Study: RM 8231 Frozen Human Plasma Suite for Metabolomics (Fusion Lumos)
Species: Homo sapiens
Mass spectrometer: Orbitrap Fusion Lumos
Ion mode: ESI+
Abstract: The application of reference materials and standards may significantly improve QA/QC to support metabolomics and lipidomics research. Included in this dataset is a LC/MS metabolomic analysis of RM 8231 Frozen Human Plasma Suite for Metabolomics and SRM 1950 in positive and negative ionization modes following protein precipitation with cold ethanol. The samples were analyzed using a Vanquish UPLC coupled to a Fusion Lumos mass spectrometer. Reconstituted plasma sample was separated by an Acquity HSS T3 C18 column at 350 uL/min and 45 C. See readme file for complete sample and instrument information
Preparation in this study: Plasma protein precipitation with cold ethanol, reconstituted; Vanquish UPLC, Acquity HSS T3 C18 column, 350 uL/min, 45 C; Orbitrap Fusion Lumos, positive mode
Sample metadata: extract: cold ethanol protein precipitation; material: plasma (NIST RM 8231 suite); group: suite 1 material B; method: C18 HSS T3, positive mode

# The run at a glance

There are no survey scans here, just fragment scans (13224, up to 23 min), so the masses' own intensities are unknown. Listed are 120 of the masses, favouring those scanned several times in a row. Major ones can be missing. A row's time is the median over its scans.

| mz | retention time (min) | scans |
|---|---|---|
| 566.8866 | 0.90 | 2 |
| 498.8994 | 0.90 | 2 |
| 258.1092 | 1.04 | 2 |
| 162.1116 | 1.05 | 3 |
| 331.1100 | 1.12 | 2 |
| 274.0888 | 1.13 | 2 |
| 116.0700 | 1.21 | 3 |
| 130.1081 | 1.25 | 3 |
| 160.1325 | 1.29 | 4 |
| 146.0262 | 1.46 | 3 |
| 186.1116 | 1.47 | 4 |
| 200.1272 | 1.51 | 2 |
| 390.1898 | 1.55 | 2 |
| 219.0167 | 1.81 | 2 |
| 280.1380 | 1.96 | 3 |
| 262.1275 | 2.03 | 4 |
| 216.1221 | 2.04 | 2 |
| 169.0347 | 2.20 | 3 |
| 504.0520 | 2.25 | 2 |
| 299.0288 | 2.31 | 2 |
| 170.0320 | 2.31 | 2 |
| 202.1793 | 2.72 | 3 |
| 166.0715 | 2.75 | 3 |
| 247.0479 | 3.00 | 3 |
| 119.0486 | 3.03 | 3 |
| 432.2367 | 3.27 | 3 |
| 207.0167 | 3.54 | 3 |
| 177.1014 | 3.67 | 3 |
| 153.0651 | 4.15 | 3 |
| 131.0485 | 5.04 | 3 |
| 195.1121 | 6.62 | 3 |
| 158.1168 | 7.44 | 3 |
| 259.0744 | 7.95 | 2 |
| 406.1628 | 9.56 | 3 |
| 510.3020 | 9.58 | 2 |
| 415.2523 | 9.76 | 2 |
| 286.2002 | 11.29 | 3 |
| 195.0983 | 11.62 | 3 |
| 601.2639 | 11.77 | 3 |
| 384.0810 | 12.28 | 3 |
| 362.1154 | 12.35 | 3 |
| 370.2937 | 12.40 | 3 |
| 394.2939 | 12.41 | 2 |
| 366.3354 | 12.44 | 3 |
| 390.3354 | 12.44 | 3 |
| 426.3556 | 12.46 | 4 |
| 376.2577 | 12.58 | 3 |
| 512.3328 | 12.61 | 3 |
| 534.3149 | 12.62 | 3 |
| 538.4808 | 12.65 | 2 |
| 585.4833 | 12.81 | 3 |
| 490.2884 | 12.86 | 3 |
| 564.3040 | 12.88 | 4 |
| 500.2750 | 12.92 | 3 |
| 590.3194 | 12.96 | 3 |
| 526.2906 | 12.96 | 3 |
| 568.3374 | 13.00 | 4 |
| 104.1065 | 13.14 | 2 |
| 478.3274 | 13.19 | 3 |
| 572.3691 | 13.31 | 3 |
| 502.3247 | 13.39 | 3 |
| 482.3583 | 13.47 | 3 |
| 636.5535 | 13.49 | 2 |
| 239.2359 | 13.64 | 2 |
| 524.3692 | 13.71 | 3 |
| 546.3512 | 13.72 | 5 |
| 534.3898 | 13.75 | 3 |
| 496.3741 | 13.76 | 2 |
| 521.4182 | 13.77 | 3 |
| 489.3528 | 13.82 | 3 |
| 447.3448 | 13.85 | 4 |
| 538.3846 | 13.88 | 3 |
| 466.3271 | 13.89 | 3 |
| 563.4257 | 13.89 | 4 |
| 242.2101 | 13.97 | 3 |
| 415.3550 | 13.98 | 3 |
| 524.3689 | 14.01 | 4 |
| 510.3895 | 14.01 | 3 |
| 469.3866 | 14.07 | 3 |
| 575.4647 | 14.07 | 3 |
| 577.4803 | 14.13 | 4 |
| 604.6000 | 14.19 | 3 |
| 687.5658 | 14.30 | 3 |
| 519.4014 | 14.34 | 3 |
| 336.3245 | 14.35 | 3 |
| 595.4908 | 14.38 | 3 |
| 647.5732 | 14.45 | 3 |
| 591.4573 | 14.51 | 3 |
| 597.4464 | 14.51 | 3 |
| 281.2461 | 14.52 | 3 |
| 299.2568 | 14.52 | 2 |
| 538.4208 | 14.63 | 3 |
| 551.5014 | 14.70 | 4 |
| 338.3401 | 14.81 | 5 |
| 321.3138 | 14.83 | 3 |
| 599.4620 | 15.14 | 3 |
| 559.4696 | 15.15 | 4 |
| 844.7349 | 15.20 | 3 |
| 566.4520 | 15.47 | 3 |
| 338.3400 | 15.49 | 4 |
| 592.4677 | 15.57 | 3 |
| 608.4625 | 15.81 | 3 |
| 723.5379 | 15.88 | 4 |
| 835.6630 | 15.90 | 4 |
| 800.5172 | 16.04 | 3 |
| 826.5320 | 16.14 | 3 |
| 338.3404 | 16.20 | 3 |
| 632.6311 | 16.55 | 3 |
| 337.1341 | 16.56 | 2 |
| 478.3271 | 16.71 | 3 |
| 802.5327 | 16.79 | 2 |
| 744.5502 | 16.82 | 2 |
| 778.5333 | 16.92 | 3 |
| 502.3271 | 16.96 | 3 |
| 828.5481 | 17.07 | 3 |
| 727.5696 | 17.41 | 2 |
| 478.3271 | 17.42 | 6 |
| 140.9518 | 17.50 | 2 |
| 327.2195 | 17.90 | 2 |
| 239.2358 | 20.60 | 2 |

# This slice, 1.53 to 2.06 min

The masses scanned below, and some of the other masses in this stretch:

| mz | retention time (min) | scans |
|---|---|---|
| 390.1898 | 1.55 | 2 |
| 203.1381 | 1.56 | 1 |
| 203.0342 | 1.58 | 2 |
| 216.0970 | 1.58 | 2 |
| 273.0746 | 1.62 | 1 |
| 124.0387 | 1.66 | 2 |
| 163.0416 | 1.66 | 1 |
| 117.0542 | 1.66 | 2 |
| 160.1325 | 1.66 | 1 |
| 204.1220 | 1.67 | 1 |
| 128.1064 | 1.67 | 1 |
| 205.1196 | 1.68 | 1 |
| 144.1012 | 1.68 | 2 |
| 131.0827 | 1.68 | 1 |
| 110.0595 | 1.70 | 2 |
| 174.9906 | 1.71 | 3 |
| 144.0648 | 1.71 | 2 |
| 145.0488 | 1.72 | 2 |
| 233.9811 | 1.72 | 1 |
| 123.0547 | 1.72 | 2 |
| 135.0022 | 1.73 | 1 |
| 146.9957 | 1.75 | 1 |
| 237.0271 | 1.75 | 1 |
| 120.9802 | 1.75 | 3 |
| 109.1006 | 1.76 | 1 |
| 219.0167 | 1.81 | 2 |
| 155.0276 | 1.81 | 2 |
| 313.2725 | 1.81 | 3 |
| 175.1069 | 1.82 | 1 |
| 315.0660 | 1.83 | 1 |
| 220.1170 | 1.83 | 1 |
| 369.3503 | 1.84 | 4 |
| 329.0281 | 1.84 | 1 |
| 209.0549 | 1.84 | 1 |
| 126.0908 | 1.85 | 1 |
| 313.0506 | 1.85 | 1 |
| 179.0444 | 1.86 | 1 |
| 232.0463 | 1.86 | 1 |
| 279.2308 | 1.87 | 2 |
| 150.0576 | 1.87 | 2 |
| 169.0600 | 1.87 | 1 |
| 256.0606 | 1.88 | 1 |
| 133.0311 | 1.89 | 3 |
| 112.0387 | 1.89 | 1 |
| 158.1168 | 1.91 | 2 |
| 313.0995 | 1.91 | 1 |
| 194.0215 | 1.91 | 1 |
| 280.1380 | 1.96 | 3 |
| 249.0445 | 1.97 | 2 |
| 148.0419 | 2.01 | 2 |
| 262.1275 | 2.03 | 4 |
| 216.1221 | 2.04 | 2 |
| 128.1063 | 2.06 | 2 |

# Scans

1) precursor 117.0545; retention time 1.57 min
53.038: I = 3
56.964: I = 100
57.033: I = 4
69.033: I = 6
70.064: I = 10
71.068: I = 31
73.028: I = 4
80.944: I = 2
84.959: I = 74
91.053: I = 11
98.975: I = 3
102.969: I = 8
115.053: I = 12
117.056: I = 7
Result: Tentative composition C5H9O3+. The call may need more than this one scan. Much of the strong signal is not assigned to this ion.

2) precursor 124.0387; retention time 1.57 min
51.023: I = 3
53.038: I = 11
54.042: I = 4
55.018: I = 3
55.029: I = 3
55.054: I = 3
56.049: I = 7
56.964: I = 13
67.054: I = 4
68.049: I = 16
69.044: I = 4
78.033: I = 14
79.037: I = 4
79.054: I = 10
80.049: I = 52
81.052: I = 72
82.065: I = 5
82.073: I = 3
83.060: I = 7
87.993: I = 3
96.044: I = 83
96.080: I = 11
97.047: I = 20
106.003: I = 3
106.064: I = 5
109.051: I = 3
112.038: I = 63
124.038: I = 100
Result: Ion C6H6NO2+, likely [M+H]+ of C6H5NO2; structure open.
Fragment ions: 124.038: C6H6NO2+ precursor; 96.044: C5H6NO+ (CO lost); 80.049: C5H6N+ (CO2 lost); 78.033: C5H4N+ (CH2O2 lost); 68.049: C4H6N+ (C2O2 lost); 53.038: C4H5+ (C2HNO2 lost)

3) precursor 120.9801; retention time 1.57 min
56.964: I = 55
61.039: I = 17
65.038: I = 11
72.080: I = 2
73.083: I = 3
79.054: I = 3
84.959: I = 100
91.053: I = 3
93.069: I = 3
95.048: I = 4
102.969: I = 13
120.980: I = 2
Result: Likely calcium adduct ion: CaCH5O4+.

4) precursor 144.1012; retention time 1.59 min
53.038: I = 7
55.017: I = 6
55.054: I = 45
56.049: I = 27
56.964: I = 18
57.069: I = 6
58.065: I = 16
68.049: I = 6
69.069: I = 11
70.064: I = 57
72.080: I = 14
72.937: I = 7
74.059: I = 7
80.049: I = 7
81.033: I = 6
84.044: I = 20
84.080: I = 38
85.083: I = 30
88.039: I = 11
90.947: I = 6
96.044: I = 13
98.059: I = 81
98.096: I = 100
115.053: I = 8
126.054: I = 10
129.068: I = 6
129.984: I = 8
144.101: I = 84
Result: Ion formula C7H14NO2+; adduct and structure open.
Fragment ions: 144.101: C7H14NO2+ precursor; 98.096: C6H12N+ (CH2O2 lost); 98.059: C5H8NO+ (C2H6O lost); 96.044: C5H6NO+; 88.039: C3H6NO2+ (C4H8 lost); 84.080: C5H10N+ (C2H4O2 lost); 84.044: C4H6NO+ (C3H8O lost); 81.033: C5H5O+; 80.049: C5H6N+; 74.059: C3H8NO+ (C4H6O lost); 72.080: C4H10N+ (C3H4O2 lost); 70.064: C4H8N+ (C3H6O2 lost); 69.069: C5H9+ (C2H5NO2 lost); 68.049: C4H6N+ (C3H8O2 lost); 58.065: C3H8N+ (C4H6O2 lost); 57.069: C4H9+ (C3H5NO2 lost); 56.049: C3H6N+ (C4H8O2 lost); 55.054: C4H7+ (C3H7NO2 lost); 55.017: C3H3O+ (C4H11NO lost); 53.038: C4H5+ (C3H9NO2 lost)

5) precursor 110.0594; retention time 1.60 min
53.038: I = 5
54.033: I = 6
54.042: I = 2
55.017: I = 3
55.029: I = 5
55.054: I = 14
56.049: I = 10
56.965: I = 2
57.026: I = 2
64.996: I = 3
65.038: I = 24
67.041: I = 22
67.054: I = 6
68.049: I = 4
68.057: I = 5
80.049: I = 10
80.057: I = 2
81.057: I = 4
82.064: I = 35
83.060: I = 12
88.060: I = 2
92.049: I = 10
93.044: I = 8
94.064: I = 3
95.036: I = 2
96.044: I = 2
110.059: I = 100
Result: Ion C6H8NO+, likely [M+H]+ of C6H7NO; structure open.
Fragment ions: 110.059: C6H8NO+ precursor; 96.044: C5H6NO+ (CH2 lost); 92.049: C6H6N+ (H2O lost); 82.064: C5H8N+ (CO lost); 80.049: C5H6N+ (CH2O lost); 68.049: C4H6N+ (C2H2O lost); 67.054: C5H7+ (HNCO lost); 65.038: C5H5+ (CH3NO lost); 56.049: C3H6N+ (C3H2O lost); 55.054: C4H7+ (C2HNO lost); 55.017: C3H3O+ (C3H5N lost); 54.033: C3H4N+ (C3H4O lost); 53.038: C4H5+ (C2H3NO lost)

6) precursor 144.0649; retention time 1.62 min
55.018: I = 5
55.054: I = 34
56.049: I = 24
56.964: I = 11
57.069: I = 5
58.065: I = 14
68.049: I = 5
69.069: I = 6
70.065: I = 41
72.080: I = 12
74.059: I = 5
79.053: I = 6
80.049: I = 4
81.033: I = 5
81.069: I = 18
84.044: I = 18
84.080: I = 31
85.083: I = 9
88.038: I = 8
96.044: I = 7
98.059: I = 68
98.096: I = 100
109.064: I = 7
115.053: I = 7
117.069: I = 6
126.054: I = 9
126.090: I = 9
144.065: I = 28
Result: Ion formula C6H10NO3+; adduct and structure open.
Fragment ions: 144.065: C6H10NO3+ precursor; 126.054: C6H8NO2+ (H2O lost); 98.059: C5H8NO+ (CH2O2 lost); 96.044: C5H6NO+ (CH4O2 lost); 88.038: C3H6NO2+ (C3H4O lost); 84.044: C4H6NO+ (C2H4O2 lost); 81.033: C5H5O+ (CH5NO2 lost); 80.049: C5H6N+ (CH2O2 + H2O lost); 74.059: C3H8NO+ (C3H2O2 lost); 72.080: C4H10N+ (C2O3 lost); 70.065: C4H8N+ (C2H2O3 lost); 69.069: C5H9+ (CHNO3 lost); 68.049: C4H6N+ (C2H4O3 lost); 58.065: C3H8N+ (C3H2O3 lost); 57.069: C4H9+ (C2HNO3 lost); 56.049: C3H6N+ (C3H4O3 lost); 55.054: C4H7+ (C2H3NO3 lost); 55.018: C3H3O+ (C3H7NO2 lost)

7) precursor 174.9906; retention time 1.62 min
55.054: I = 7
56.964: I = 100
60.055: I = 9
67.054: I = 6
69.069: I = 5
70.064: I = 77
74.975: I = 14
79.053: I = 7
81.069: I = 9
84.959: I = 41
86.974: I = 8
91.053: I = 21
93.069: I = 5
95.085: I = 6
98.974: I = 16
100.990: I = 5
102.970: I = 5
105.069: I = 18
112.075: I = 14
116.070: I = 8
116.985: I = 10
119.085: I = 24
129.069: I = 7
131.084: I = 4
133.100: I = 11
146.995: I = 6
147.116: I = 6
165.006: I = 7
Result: Likely calcium adduct ion: CaC4H7O5+. This scan alone may not settle the call.

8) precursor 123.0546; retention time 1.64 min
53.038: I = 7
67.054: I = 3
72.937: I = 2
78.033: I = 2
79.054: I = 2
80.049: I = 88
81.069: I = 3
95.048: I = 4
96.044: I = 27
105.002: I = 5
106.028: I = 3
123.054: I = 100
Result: Nicotinamide, C6H6N2O, [M+H]+, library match (level 2). SMILES NC(=O)c1cccnc1 Ambiguous: Isonicotinamide (NC(=O)c1ccncc1) fits too.
Fragment ions: 123.054: C6H7N2O+ precursor; 106.028: C6H4NO+ (NH3 lost); 96.044: C5H6NO+ (HCN lost); 80.049: C5H6N+ (HNCO lost); 78.033: C5H4N+ (CH3NO lost); 53.038: C4H5+ (C2H2N2O lost)

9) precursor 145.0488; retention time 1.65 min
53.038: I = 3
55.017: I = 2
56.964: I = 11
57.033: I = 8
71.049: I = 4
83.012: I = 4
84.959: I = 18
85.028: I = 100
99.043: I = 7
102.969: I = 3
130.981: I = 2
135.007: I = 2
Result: Ion formula C6H9O4+; adduct and structure open.
Fragment ions: 99.043: C5H7O2+ (CH2O2 lost); 85.028: C4H5O2+ (C2H4O2 lost); 83.012: C4H3O2+ (C2H6O2 lost); 57.033: C3H5O+ (C3H4O3 lost)

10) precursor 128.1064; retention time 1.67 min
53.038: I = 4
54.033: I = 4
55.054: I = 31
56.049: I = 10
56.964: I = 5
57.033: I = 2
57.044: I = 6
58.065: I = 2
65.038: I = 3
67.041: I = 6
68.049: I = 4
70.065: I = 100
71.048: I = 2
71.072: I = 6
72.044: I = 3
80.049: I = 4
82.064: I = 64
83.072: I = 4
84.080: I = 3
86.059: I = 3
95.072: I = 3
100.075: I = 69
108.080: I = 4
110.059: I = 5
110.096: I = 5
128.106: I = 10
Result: Ion formula C7H14NO+; adduct and structure open.
Fragment ions: 128.106: C7H14NO+ precursor; 110.096: C7H12N+ (H2O lost); 100.075: C5H10NO+ (C2H4 lost); 82.064: C5H8N+ (C2H6O lost); 70.065: C4H8N+ (C3H6O lost); 68.049: C4H6N+ (C3H8O lost); 56.049: C3H6N+ (C4H8O lost); 55.054: C4H7+ (C3H7NO lost); 54.033: C3H4N+ (C4H10O lost)

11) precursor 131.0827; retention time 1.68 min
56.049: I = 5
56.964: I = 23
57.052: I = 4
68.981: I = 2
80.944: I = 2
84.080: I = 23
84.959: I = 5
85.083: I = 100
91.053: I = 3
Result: Fragments with one fitting formula: 56.049 C3H6N+.

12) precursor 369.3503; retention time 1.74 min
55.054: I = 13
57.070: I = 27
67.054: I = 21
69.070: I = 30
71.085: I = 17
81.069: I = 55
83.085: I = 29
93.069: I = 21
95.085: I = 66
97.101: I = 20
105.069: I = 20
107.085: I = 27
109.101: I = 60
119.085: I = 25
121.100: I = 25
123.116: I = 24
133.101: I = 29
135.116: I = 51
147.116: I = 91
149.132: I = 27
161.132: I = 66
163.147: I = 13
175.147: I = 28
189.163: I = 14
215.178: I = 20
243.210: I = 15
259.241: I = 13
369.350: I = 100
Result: Ion formula C27H45+; adduct and structure open.
Fragment ions: 369.350: C27H45+ precursor; 259.241: C19H31+; 243.210: C18H27+; 215.178: C16H23+; 189.163: C14H21+; 175.147: C13H19+; 163.147: C12H19+; 161.132: C12H17+; 149.132: C11H17+; 147.116: C11H15+; 135.116: C10H15+; 133.101: C10H13+; 123.116: C9H15+; 121.100: C9H13+; 119.085: C9H11+; 109.101: C8H13+; 107.085: C8H11+; 105.069: C8H9+; 97.101: C7H13+; 95.085: C7H11+; 93.069: C7H9+; 83.085: C6H11+; 81.069: C6H9+; 71.085: C5H11+; 69.070: C5H9+; 67.054: C5H7+; 57.070: C4H9+; 55.054: C4H7+

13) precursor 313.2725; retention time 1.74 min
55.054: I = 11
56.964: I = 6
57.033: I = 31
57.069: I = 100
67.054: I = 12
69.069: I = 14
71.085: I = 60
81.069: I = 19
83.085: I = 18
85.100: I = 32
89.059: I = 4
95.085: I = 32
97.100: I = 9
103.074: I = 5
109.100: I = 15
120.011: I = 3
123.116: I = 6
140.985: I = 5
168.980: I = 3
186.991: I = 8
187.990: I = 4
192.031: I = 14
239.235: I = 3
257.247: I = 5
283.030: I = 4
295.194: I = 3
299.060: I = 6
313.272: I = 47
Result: Lipid MG 16:0 (C19H38O4, [M+H-H2O]+); chains and positions are not fixed.
Fragment ions: 313.272: C19H37O3+ precursor; 123.116: C9H15+; 109.100: C8H13+; 103.074: C5H11O2+; 97.100: C7H13+; 95.085: C7H11+; 85.100: C6H13+; 83.085: C6H11+; 81.069: C6H9+; 71.085: C5H11+; 69.069: C5H9+; 67.054: C5H7+; 57.069: C4H9+; 57.033: C3H5O+; 55.054: C4H7+

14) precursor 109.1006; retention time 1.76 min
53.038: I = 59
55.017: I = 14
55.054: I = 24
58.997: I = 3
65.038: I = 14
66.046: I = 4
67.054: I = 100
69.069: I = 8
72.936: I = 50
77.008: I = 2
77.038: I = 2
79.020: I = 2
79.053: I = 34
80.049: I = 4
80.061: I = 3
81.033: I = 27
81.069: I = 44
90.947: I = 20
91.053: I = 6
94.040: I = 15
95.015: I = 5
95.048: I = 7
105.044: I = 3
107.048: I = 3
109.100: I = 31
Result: Ion formula C8H13+; adduct and structure open. Possibly formed in the source.
Fragment ions: 109.100: C8H13+ precursor; 81.069: C6H9+ (C2H4 lost); 79.053: C6H7+ (C2H6 lost); 69.069: C5H9+ (C3H4 lost); 67.054: C5H7+ (C3H6 lost); 65.038: C5H5+ (C3H8 lost); 55.054: C4H7+ (C4H6 lost); 53.038: C4H5+ (C4H8 lost)

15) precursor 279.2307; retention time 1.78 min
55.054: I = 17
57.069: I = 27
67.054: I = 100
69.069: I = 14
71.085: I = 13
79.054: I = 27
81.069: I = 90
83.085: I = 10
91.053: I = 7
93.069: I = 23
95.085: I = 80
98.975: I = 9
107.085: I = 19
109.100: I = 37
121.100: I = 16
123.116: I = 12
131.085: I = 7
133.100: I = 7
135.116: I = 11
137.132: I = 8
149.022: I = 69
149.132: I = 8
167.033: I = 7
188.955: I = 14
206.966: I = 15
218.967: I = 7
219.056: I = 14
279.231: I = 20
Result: Ion formula C18H31O2+; adduct and structure open.
Fragment ions: 279.231: C18H31O2+ precursor; 149.132: C11H17+; 137.132: C10H17+; 135.116: C10H15+; 133.100: C10H13+; 131.085: C10H11+; 123.116: C9H15+; 121.100: C9H13+; 109.100: C8H13+; 107.085: C8H11+; 95.085: C7H11+; 93.069: C7H9+; 91.053: C7H7+; 83.085: C6H11+; 81.069: C6H9+; 79.054: C6H7+; 71.085: C5H11+; 69.069: C5H9+; 67.054: C5H7+; 57.069: C4H9+; 55.054: C4H7+

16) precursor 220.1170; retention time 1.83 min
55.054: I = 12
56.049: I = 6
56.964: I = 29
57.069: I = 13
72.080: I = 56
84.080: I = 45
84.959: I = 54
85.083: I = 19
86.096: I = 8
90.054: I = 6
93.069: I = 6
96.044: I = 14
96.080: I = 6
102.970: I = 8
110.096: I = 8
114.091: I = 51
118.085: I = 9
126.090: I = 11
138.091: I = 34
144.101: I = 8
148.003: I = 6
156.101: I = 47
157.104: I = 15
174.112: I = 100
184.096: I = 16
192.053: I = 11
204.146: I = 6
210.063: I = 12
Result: Ion C9H18NO5+, likely [M+H]+ of C9H17NO5; structure open.
Fragment ions: 184.096: C9H14NO3+ (2 H2O lost); 174.112: C8H16NO3+ (CH2O2 lost); 156.101: C8H14NO2+ (CH2O2 + H2O lost); 144.101: C7H14NO2+ (C2H4O3 lost); 138.091: C8H12NO+; 126.090: C7H12NO+ (C2H6O4 lost); 118.085: C5H12NO2+; 114.091: C6H12NO+; 110.096: C7H12N+; 96.080: C6H10N+; 96.044: C5H6NO+; 93.069: C7H9+; 90.054: C3H8NO2+; 86.096: C5H12N+; 84.080: C5H10N+; 72.080: C4H10N+; 57.069: C4H9+; 56.049: C3H6N+; 55.054: C4H7+

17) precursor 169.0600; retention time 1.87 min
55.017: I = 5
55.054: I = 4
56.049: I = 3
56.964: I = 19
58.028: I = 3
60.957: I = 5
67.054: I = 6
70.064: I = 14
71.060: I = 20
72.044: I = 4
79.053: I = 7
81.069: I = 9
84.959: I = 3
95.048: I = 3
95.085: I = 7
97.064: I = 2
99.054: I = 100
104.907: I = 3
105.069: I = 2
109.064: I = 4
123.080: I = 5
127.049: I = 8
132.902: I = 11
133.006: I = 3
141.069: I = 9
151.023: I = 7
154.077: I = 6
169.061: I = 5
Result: Ion formula C7H9N2O3+; adduct and structure open. Another ion of the same compound would help confirm this.
Fragment ions: 169.061: C7H9N2O3+ precursor; 127.049: C5H7N2O2+ (C2H2O lost); 99.054: C4H7N2O+ (C3H2O2 lost); 81.069: C6H9+ (CN2O3 lost); 79.053: C6H7+ (CH2N2O3 lost); 72.044: C3H6NO+ (C4H3NO2 lost); 71.060: C3H7N2+ (C4H2O3 lost); 70.064: C4H8N+ (C3HNO3 lost); 67.054: C5H7+; 55.054: C4H7+; 55.017: C3H3O+

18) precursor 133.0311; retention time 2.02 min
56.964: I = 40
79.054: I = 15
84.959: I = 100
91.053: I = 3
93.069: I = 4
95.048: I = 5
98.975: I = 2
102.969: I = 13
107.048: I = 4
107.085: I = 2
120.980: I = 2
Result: Tentative composition C5H9O2S+. Another ion of the same compound would help confirm this. Much of the strong signal is not assigned to this ion.

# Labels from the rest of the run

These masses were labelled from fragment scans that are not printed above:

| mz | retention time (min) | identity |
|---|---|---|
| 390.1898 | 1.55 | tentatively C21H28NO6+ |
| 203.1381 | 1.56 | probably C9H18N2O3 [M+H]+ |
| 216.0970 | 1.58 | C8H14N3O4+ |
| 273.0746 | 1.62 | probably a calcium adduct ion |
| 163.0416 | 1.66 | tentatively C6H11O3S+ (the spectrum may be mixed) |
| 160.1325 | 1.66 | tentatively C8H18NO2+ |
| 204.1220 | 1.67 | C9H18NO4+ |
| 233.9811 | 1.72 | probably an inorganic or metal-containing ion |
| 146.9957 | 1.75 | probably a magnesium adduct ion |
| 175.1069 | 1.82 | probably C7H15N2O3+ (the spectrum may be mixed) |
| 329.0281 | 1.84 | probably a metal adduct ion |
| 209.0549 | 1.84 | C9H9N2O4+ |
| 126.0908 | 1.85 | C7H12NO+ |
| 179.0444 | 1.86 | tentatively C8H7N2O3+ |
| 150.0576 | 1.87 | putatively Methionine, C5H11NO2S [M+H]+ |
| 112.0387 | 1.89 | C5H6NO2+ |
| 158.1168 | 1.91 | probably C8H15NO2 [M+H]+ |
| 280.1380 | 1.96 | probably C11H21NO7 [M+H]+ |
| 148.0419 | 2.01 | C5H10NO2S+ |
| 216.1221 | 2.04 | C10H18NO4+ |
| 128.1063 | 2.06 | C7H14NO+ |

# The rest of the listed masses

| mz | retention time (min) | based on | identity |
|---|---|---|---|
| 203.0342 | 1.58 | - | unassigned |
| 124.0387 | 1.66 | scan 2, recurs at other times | probably C6H5NO2 [M+H]+ (perhaps background, or a peak's tail) |
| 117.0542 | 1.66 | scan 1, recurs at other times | tentatively C5H9O3+ (the spectrum may be mixed) (perhaps background, or a peak's tail) |
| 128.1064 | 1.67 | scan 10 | C7H14NO+ |
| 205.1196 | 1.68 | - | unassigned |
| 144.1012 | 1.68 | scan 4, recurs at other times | C7H14NO2+ (perhaps background, or a peak's tail) |
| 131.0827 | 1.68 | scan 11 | unassigned |
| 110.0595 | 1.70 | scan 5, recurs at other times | probably C6H7NO [M+H]+ (perhaps background, or a peak's tail) |
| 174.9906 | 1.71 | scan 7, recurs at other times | probably a calcium adduct ion (perhaps background, or a peak's tail) |
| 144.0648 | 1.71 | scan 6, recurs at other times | C6H10NO3+ (perhaps background, or a peak's tail) |
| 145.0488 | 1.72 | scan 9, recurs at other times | C6H9O4+ (perhaps background, or a peak's tail) |
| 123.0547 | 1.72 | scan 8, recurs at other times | putatively Nicotinamide or an isomer, C6H6N2O [M+H]+ (perhaps background, or a peak's tail) |
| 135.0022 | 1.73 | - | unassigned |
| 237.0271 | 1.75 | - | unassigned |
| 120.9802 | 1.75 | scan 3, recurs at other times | probably a calcium adduct ion (perhaps background, or a peak's tail) |
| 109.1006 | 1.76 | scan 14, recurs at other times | C8H13+ (perhaps background, or a peak's tail) |
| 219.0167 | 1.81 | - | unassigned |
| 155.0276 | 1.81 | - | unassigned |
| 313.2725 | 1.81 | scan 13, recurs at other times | MG 16:0, C19H38O4 [M+H-H2O]+ (perhaps background, or a peak's tail) |
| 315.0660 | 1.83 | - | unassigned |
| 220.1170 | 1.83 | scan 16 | probably C9H17NO5 [M+H]+ |
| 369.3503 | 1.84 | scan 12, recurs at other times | C27H45+ (perhaps background, or a peak's tail) |
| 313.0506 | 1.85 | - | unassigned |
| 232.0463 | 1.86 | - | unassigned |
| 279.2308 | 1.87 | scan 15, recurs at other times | C18H31O2+ (perhaps background, or a peak's tail) |
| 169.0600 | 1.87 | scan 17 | probably C7H9N2O3+ |
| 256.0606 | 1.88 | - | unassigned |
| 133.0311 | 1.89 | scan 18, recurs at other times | tentatively C5H9O2S+ (the spectrum may be mixed) (perhaps background, or a peak's tail) |
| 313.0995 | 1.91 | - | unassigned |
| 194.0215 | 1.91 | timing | probably [M+2Na-H]+ of the molecule that gives 150.0576 (putatively Methionine) |
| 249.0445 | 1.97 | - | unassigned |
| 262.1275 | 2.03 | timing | probably [M+H-H2O]+ of the molecule that gives 280.1380 (C11H21NO7) |

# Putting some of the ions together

- At 1.87 min, 2 masses probably come from one molecule, putatively Methionine (C5H11NO2S): 150.0576 [M+H]+ and 194.0215 [M+2Na-H]+.
- At 1.96 min, 2 masses probably come from one molecule, C11H21NO7: 280.1380 [M+H]+ and 262.1275 [M+H-H2O]+.